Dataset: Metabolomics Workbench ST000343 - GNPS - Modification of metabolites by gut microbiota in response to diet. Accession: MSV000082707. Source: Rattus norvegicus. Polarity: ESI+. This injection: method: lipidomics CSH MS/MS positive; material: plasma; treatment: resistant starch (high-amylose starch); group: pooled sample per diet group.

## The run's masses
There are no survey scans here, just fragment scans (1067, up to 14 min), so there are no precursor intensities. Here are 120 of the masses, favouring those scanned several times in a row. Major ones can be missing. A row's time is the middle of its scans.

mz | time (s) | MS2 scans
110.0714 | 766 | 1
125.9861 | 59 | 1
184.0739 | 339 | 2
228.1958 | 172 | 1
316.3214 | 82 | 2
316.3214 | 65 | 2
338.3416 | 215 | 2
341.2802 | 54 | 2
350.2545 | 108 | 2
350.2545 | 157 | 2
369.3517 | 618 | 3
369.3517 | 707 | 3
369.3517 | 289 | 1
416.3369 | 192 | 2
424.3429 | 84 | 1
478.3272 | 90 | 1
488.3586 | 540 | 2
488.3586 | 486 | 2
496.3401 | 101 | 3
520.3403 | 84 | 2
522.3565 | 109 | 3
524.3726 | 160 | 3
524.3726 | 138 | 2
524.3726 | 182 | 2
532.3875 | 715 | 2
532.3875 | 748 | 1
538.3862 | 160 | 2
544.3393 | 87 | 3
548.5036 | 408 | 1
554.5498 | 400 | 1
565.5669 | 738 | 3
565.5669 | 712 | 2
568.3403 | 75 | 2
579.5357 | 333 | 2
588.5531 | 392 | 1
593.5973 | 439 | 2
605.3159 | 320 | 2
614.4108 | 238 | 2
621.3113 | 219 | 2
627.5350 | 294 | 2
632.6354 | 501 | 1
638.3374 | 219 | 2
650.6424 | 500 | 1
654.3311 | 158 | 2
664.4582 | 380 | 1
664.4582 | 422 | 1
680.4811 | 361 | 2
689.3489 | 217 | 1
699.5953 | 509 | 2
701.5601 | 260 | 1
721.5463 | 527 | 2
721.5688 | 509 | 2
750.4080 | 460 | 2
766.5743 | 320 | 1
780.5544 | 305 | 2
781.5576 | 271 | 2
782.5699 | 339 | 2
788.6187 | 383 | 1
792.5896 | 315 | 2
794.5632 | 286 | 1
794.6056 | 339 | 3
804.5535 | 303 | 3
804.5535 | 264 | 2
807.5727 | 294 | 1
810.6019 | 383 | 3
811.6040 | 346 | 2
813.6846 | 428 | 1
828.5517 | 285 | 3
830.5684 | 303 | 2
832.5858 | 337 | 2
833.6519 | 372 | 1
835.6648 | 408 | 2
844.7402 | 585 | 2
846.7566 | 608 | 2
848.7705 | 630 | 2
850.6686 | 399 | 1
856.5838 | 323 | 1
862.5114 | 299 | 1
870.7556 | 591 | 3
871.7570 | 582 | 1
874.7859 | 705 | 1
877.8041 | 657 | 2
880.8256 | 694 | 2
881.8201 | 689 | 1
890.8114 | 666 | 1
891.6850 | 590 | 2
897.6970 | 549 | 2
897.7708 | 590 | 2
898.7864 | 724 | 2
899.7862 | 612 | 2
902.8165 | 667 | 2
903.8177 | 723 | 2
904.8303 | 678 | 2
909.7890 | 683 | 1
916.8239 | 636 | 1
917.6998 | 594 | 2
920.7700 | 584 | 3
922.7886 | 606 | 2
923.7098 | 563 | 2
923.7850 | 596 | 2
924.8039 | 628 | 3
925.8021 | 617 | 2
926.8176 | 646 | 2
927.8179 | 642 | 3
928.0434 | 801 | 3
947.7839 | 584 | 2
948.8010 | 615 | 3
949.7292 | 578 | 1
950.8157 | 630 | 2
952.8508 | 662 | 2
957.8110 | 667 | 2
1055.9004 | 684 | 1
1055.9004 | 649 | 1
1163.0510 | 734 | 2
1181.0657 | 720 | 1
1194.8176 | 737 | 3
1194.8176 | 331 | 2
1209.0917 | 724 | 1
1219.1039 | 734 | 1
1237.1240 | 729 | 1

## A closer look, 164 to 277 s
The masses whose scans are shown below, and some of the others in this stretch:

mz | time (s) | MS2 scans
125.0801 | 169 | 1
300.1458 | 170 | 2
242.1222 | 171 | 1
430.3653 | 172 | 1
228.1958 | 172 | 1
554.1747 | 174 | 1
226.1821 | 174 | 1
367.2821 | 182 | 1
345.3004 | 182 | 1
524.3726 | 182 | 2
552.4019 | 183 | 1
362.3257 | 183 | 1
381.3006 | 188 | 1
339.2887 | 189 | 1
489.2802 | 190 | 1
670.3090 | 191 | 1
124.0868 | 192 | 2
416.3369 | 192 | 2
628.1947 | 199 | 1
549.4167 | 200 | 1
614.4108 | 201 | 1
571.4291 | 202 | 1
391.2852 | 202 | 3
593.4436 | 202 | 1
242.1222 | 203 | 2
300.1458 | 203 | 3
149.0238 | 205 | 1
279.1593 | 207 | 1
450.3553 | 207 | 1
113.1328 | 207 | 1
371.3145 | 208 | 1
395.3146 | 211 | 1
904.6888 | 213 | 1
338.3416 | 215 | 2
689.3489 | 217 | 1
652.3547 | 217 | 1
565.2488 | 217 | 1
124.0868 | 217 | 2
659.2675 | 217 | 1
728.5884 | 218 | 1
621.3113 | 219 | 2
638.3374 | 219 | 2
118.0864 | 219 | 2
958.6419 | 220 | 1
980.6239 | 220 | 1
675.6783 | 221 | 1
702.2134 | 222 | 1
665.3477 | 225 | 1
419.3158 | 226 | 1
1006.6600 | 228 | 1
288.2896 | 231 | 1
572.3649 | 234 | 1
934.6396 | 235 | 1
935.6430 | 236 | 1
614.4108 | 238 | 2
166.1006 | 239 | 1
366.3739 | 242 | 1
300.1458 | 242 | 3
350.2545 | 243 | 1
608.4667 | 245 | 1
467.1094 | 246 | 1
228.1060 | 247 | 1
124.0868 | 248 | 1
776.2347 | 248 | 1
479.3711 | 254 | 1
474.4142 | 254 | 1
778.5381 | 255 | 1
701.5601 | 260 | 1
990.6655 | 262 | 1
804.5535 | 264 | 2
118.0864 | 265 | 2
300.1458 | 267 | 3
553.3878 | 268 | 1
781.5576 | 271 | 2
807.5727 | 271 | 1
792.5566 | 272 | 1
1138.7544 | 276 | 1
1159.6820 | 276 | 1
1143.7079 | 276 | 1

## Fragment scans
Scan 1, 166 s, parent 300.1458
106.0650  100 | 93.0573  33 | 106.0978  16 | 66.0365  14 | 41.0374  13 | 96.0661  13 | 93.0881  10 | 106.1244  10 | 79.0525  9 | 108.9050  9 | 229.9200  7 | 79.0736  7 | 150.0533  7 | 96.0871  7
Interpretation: Tentative composition C15H18N5O2+.
Fragment ions: m/z 106.0978 C3H12N3O+ | m/z 106.0650 C7H8N+ | m/z 93.0573 C6H7N+•

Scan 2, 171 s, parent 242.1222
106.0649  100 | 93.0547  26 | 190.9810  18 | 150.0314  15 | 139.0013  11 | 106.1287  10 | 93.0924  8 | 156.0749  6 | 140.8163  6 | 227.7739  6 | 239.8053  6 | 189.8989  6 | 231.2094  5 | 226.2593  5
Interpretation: By mass alone: 106.0649 C7H8N+, 93.0547 C3H9O3+.

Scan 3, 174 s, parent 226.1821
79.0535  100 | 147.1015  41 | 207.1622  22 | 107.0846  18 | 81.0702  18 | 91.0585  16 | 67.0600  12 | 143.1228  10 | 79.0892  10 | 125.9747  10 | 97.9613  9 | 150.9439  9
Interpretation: By mass alone: 81.0702 C6H9+.

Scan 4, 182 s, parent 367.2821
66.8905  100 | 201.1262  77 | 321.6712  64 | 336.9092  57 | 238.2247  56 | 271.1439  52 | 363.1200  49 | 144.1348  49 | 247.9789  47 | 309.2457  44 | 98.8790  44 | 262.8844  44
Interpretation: The ion is C20H40NaO4+. Another ion of the same compound would help confirm this. Some main peaks are unassigned, so the spectrum may be mixed.

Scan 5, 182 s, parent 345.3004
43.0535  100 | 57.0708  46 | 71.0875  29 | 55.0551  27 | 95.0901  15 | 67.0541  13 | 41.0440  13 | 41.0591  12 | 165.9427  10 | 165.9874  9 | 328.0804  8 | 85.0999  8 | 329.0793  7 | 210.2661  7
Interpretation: A weak lead: MG 17:0, C20H40O4, [M+H]+.

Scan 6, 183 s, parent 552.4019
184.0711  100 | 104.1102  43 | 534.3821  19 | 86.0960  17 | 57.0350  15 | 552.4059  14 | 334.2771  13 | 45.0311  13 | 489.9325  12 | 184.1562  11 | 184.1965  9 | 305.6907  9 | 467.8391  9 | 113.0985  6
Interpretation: The ion is C28H59NO7P+.

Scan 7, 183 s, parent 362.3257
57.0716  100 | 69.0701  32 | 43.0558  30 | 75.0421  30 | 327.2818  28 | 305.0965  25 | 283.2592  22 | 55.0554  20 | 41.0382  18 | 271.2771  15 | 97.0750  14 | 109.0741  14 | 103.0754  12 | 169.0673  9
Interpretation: Appears at about the same time as scan 5, and together they fit one molecule, C20H40O4, as [M+H]+ there and [M+NH4]+ here. The ion is then C20H44NO4+.

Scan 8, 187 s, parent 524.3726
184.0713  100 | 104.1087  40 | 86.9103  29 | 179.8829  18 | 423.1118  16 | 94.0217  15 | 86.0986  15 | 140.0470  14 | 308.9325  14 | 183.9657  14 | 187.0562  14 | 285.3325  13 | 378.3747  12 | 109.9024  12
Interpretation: The ion is C26H55NO7P+. Some main peaks are unassigned, so the spectrum may be mixed.

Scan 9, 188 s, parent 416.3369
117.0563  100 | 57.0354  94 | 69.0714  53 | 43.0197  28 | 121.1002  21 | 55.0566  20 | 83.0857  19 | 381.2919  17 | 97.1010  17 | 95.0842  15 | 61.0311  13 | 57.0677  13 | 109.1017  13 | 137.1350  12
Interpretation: Tentative composition C23H46NO5+. This spectrum alone may not be enough to confirm it. Some main peaks are unassigned, so the spectrum may be mixed.

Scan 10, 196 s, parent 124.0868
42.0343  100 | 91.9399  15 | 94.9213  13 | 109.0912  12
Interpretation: C6H10N3+; most likely C6H9N3 as [M+H]+. No structure assigned.
Fragment ions: m/z 42.0343 C2H4N+ (loss of C4H6N2)
Structure candidates for C6H9N3 [M+H]+, most likely first: benzene-1,3,5-triamine, Nc1cc(N)cc(N)c1, p=34% | other, p=66%

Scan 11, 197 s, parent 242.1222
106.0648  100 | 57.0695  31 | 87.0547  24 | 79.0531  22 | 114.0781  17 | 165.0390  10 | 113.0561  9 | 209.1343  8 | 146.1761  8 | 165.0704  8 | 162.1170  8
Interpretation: By mass alone: 106.0648 C7H8N+, 87.0547 C3H7N2O+, 57.0695 C4H9+.

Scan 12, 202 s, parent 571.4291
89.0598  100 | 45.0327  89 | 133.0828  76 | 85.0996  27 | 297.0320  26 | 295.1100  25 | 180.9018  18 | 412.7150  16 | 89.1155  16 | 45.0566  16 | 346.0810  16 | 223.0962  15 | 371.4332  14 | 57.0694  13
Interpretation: By mass alone: 89.0598 C4H9O2+, 57.0694 C4H9+. Commonly read as 89.0598 (polyethylene glycol unit), though other structures fit.

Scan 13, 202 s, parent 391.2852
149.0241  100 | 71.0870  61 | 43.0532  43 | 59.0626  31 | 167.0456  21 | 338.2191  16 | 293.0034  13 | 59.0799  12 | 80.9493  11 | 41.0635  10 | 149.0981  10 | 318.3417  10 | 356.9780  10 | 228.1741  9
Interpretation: C24H39O4+; most likely C24H38O4 as [M+H]+. No structure assigned.

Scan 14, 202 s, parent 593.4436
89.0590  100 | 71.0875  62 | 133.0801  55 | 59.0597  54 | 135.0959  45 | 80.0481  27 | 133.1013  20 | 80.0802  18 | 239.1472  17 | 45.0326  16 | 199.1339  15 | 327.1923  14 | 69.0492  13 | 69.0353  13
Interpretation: By mass alone: 133.1013 C10H13+, 89.0590 C4H9O2+, 59.0597 C2H7N2+. Commonly read as 89.0590 (polyethylene glycol unit), though other structures fit.

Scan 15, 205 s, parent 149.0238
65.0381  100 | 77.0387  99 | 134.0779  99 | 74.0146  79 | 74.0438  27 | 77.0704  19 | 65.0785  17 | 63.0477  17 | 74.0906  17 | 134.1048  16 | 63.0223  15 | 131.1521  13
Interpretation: Tentative composition C8H5O3+. A better scan would help confirm this.
Fragment ions: m/z 77.0387 C6H5+ (loss of C2O3) | m/z 65.0381 C5H5+ (loss of C3O3) | m/z 63.0223 C5H3+ (loss of C3H2O3)

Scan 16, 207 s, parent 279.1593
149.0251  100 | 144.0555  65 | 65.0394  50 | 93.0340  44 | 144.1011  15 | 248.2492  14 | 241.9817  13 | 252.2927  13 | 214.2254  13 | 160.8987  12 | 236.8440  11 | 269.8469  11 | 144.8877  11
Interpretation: C16H23O4+; most likely C16H22O4 as [M+H]+. No structure assigned. Some main peaks are unassigned, so the spectrum may be mixed.

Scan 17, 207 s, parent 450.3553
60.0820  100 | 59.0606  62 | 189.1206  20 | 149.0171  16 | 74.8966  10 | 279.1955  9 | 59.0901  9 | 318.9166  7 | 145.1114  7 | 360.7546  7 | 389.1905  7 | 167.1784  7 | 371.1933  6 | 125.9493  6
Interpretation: By mass alone: 167.1784 C12H23+, 59.0606 C2H7N2+.

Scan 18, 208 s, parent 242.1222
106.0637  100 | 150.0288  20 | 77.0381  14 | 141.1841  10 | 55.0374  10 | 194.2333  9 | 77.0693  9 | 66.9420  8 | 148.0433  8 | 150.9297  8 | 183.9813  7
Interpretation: By mass alone: 77.0381 C6H5+.

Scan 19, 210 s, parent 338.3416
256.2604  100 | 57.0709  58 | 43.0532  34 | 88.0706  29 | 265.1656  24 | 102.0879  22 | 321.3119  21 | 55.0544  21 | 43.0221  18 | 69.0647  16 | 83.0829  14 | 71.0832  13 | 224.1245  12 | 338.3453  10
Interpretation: Tentative composition C22H44NO+. A better scan would help confirm this. Some main peaks are unassigned, so the spectrum may be mixed.

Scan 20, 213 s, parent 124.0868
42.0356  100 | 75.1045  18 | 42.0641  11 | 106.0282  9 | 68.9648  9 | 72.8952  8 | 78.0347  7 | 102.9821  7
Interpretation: Tentative composition C6H10N3+. A better scan would help confirm this. Some main peaks are unassigned, so the spectrum may be mixed.

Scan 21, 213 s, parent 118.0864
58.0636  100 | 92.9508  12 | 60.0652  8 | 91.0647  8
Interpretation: The ion is C5H12NO2+. Some main peaks are unassigned, so the spectrum may be mixed.

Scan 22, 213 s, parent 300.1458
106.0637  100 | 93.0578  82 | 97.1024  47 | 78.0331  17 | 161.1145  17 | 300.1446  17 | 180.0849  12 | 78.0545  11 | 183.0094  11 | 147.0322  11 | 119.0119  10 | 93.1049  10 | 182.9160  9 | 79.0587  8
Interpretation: By mass alone: 78.0545 C2H8NO2+, 78.0331 C5H4N+.

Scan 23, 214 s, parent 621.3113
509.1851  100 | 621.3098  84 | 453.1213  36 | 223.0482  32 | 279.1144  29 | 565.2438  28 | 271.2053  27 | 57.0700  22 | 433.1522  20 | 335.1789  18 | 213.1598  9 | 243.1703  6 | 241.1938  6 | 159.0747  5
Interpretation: C33H51O7P2+; most likely C33H50O7P2 as [M+H]+. No structure assigned.
Fragment ions: m/z 621.3098 precursor | m/z 509.1851 C25H35O7P2+ | m/z 453.1213 C21H27O7P2+ | m/z 433.1522 C19H31O7P2+ | m/z 335.1789 C26H23+ | m/z 279.1144 C15H20O3P+ | m/z 271.2053 C19H27O+ | m/z 241.1938 C18H25+ | m/z 223.0482 C4H17O6P2+ | m/z 57.0700 C4H9+

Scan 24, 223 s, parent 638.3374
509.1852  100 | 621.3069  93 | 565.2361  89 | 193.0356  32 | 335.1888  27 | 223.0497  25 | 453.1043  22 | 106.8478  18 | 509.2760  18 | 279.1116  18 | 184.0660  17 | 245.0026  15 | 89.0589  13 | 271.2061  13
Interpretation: Elutes with scan 23, and together they fit one molecule, C33H50O7P2, as [M+H]+ there and [M+NH4]+ here. From this scan alone: Precursor loses NH3 to 621.3069. By mass alone: 89.0589 C4H9O2+.

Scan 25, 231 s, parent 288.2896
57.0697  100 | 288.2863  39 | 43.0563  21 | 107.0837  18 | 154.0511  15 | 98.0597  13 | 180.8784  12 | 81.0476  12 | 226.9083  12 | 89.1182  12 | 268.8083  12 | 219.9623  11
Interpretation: Tentative composition C17H38NO2+.

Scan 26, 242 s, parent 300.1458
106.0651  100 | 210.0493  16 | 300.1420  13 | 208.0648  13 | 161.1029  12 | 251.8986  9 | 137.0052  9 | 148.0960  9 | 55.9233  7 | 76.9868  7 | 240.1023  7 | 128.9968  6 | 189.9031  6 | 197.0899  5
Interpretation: By mass alone: 148.0960 C6H14NO3+, 106.0651 C7H8N+.

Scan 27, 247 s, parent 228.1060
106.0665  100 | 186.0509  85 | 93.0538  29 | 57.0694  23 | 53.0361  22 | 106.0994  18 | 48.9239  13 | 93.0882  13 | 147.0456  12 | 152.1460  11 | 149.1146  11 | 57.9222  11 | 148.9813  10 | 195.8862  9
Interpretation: Tentative composition C11H18NO2S+. This spectrum alone may not be enough to confirm it. Some main peaks are unassigned, so the spectrum may be mixed.

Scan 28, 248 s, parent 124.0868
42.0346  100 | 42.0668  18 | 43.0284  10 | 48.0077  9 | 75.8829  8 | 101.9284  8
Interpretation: C6H10N3+; most likely C6H9N3 as [M+H]+. No structure assigned. A better scan would help confirm this.
Fragment ions: m/z 42.0346 C2H4N+ (loss of C4H6N2)
Structure candidates for C6H9N3 [M+H]+, most likely first: 2-amino-4,6-dimethylpyrimidine, Cc1cc(C)nc(N)n1, p=28% | 2,5-dimethylpyrimidin-4-amine, Cc1ncc(C)c(N)n1, p=5% | other, p=67%

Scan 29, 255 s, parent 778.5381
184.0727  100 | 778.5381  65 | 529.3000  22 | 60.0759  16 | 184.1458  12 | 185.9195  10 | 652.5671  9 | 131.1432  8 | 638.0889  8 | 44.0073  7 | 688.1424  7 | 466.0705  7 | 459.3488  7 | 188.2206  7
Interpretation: phosphatidylcholine; PC 36:6; C44H76NO8P; [M+H]+. Only the total of carbons and double bonds is known.
Fragment ions: m/z 778.5381 precursor | m/z 184.0727 C5H15NO4P+ | m/z 131.1432 C8H19O+

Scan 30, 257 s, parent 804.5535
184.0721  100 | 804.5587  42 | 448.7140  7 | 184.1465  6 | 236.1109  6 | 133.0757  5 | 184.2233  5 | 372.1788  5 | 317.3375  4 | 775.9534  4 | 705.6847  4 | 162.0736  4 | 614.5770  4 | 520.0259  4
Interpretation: phosphatidylcholine; PC 38:7; C46H78NO8P; [M+H]+.
Fragment ions: m/z 804.5587 precursor | m/z 372.1788 C21H26NO5+ | m/z 184.0721 C5H15NO4P+

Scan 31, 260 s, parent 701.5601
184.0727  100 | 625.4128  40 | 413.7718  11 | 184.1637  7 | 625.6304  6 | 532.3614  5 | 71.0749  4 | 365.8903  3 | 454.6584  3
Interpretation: SM 34:2;O2, C39H77N2O6P, [M+H]+; sphingomyelin by its class-specific fragments. Sum composition; the individual chains are not resolved.
Fragment ions: m/z 184.0727 C5H15NO4P+

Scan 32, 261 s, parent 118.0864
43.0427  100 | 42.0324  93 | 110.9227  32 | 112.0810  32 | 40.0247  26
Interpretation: The ion is C5H12NO2+.

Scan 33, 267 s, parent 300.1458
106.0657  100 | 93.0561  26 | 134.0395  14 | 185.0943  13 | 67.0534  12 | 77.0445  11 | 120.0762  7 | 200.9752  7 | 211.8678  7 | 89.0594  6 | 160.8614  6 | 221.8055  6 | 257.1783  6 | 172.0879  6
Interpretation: By mass alone: 89.0594 C4H9O2+, 67.0534 C5H7+.

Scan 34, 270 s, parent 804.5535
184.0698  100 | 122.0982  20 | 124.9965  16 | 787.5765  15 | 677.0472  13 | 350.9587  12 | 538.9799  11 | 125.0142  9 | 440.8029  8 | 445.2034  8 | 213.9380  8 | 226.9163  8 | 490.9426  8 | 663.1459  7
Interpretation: The ion is C46H79NO8P+.

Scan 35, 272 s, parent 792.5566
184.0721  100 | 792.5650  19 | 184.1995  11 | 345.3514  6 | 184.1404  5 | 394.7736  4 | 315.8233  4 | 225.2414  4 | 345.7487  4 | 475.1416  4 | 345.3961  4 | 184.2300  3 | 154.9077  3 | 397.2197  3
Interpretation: Tentative composition C45H79NO8P+. A better scan would help confirm this.
Fragment ions: m/z 345.3514 C25H45+ | m/z 184.0721 C5H15NO4P+

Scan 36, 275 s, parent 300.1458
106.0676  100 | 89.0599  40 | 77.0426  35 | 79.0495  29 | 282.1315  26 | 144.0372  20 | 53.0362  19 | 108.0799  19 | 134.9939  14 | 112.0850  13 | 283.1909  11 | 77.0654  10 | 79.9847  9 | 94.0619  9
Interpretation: By mass alone: 108.0799 C7H10N+, 89.0599 C4H9O2+. Commonly read as 89.0599 (polyethylene glycol unit), though other structures fit.

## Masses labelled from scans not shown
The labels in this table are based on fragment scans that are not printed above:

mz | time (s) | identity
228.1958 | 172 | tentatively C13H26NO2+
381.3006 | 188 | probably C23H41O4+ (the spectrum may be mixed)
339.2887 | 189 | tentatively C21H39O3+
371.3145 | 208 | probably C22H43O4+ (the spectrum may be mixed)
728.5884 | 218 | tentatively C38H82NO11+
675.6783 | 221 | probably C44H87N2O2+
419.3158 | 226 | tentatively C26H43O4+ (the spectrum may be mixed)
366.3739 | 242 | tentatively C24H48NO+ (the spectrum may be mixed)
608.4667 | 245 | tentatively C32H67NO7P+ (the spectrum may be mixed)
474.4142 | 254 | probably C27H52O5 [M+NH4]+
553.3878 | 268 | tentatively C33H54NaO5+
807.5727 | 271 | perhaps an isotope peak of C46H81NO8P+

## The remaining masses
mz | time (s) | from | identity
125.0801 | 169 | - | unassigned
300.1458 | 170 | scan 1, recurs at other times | tentatively C15H18N5O2+ (perhaps background, or a peak's tail)
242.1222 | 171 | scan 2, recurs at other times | unassigned (perhaps background, or a peak's tail)
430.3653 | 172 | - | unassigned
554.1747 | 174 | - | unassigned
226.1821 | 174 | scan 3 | unassigned
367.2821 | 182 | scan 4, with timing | probably [M+Na]+ of the molecule that gives 345.3004 (tentatively MG 17:0)
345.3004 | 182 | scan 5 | tentatively MG 17:0, C20H40O4 [M+H]+
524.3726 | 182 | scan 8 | probably C26H55NO7P+ (the spectrum may be mixed)
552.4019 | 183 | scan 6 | probably C28H59NO7P+
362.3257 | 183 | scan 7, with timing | probably [M+NH4]+ of the molecule that gives 345.3004 (tentatively MG 17:0)
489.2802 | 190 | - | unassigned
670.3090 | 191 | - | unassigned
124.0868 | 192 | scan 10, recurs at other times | probably C6H9N3 [M+H]+ (perhaps background, or a peak's tail)
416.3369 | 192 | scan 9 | tentatively C23H46NO5+ (the spectrum may be mixed)
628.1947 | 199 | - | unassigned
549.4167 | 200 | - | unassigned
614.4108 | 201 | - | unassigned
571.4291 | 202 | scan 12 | unassigned
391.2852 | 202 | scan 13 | probably C24H38O4 [M+H]+
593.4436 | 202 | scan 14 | unassigned
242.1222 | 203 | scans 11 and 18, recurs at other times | unassigned (perhaps background, or a peak's tail)
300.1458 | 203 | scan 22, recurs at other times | unassigned (perhaps background, or a peak's tail)
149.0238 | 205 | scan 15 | tentatively C8H5O3+
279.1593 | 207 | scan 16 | probably C16H22O4 [M+H]+ (the spectrum may be mixed)
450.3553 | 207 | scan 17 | unassigned
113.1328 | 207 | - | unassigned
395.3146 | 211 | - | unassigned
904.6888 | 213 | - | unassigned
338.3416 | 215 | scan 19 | tentatively C22H44NO+ (the spectrum may be mixed)
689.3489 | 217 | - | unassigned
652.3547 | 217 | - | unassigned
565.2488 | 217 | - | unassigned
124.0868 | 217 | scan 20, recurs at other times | tentatively C6H10N3+ (the spectrum may be mixed) (perhaps background, or a peak's tail)
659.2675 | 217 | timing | probably [M+K]+ of the molecule that gives 621.3113 (C33H50O7P2)
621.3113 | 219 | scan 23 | probably C33H50O7P2 [M+H]+
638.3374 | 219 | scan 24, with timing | probably [M+NH4]+ of the molecule that gives 621.3113 (C33H50O7P2)
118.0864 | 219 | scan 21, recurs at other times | probably C5H12NO2+ (the spectrum may be mixed) (perhaps background, or a peak's tail)
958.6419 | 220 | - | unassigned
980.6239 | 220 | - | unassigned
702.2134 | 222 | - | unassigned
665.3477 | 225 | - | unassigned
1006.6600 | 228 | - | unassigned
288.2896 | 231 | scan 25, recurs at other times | tentatively C17H38NO2+ (perhaps background, or a peak's tail)
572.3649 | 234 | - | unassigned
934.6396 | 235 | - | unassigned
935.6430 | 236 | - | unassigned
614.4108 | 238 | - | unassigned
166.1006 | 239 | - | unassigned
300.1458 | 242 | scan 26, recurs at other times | unassigned (perhaps background, or a peak's tail)
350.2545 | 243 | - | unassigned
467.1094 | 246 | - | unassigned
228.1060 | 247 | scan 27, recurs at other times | tentatively C11H18NO2S+ (the spectrum may be mixed) (perhaps background, or a peak's tail)
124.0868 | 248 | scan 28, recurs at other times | probably C6H9N3 [M+H]+ (perhaps background, or a peak's tail)
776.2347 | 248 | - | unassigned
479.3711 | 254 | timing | probably [M+Na]+ of the molecule that gives 474.4142 (C27H52O5)
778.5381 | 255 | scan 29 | PC 36:6, C44H76NO8P [M+H]+
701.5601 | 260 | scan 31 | SM 34:2;O2, C39H77N2O6P [M+H]+
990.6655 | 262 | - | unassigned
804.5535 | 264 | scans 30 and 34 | PC 38:7, C46H78NO8P [M+H]+
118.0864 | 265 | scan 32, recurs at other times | probably C5H12NO2+ (perhaps background, or a peak's tail)
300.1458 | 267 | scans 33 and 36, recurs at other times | unassigned (perhaps background, or a peak's tail)
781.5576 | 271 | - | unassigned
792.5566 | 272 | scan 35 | tentatively C45H79NO8P+
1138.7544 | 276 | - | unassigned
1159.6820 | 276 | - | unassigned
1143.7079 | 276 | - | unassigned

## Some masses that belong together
- At 182 s, 3 masses probably come from one molecule, tentatively MG 17:0 (C20H40O4): 345.3004 [M+H]+, 367.2821 [M+Na]+ and 362.3257 [M+NH4]+.
- At 219 s, 3 masses probably come from one molecule, C33H50O7P2: 621.3113 [M+H]+, 638.3374 [M+NH4]+ and 659.2675 [M+K]+.
- At 254 s, 2 masses probably come from one molecule, C27H52O5: 474.4142 [M+NH4]+ and 479.3711 [M+Na]+.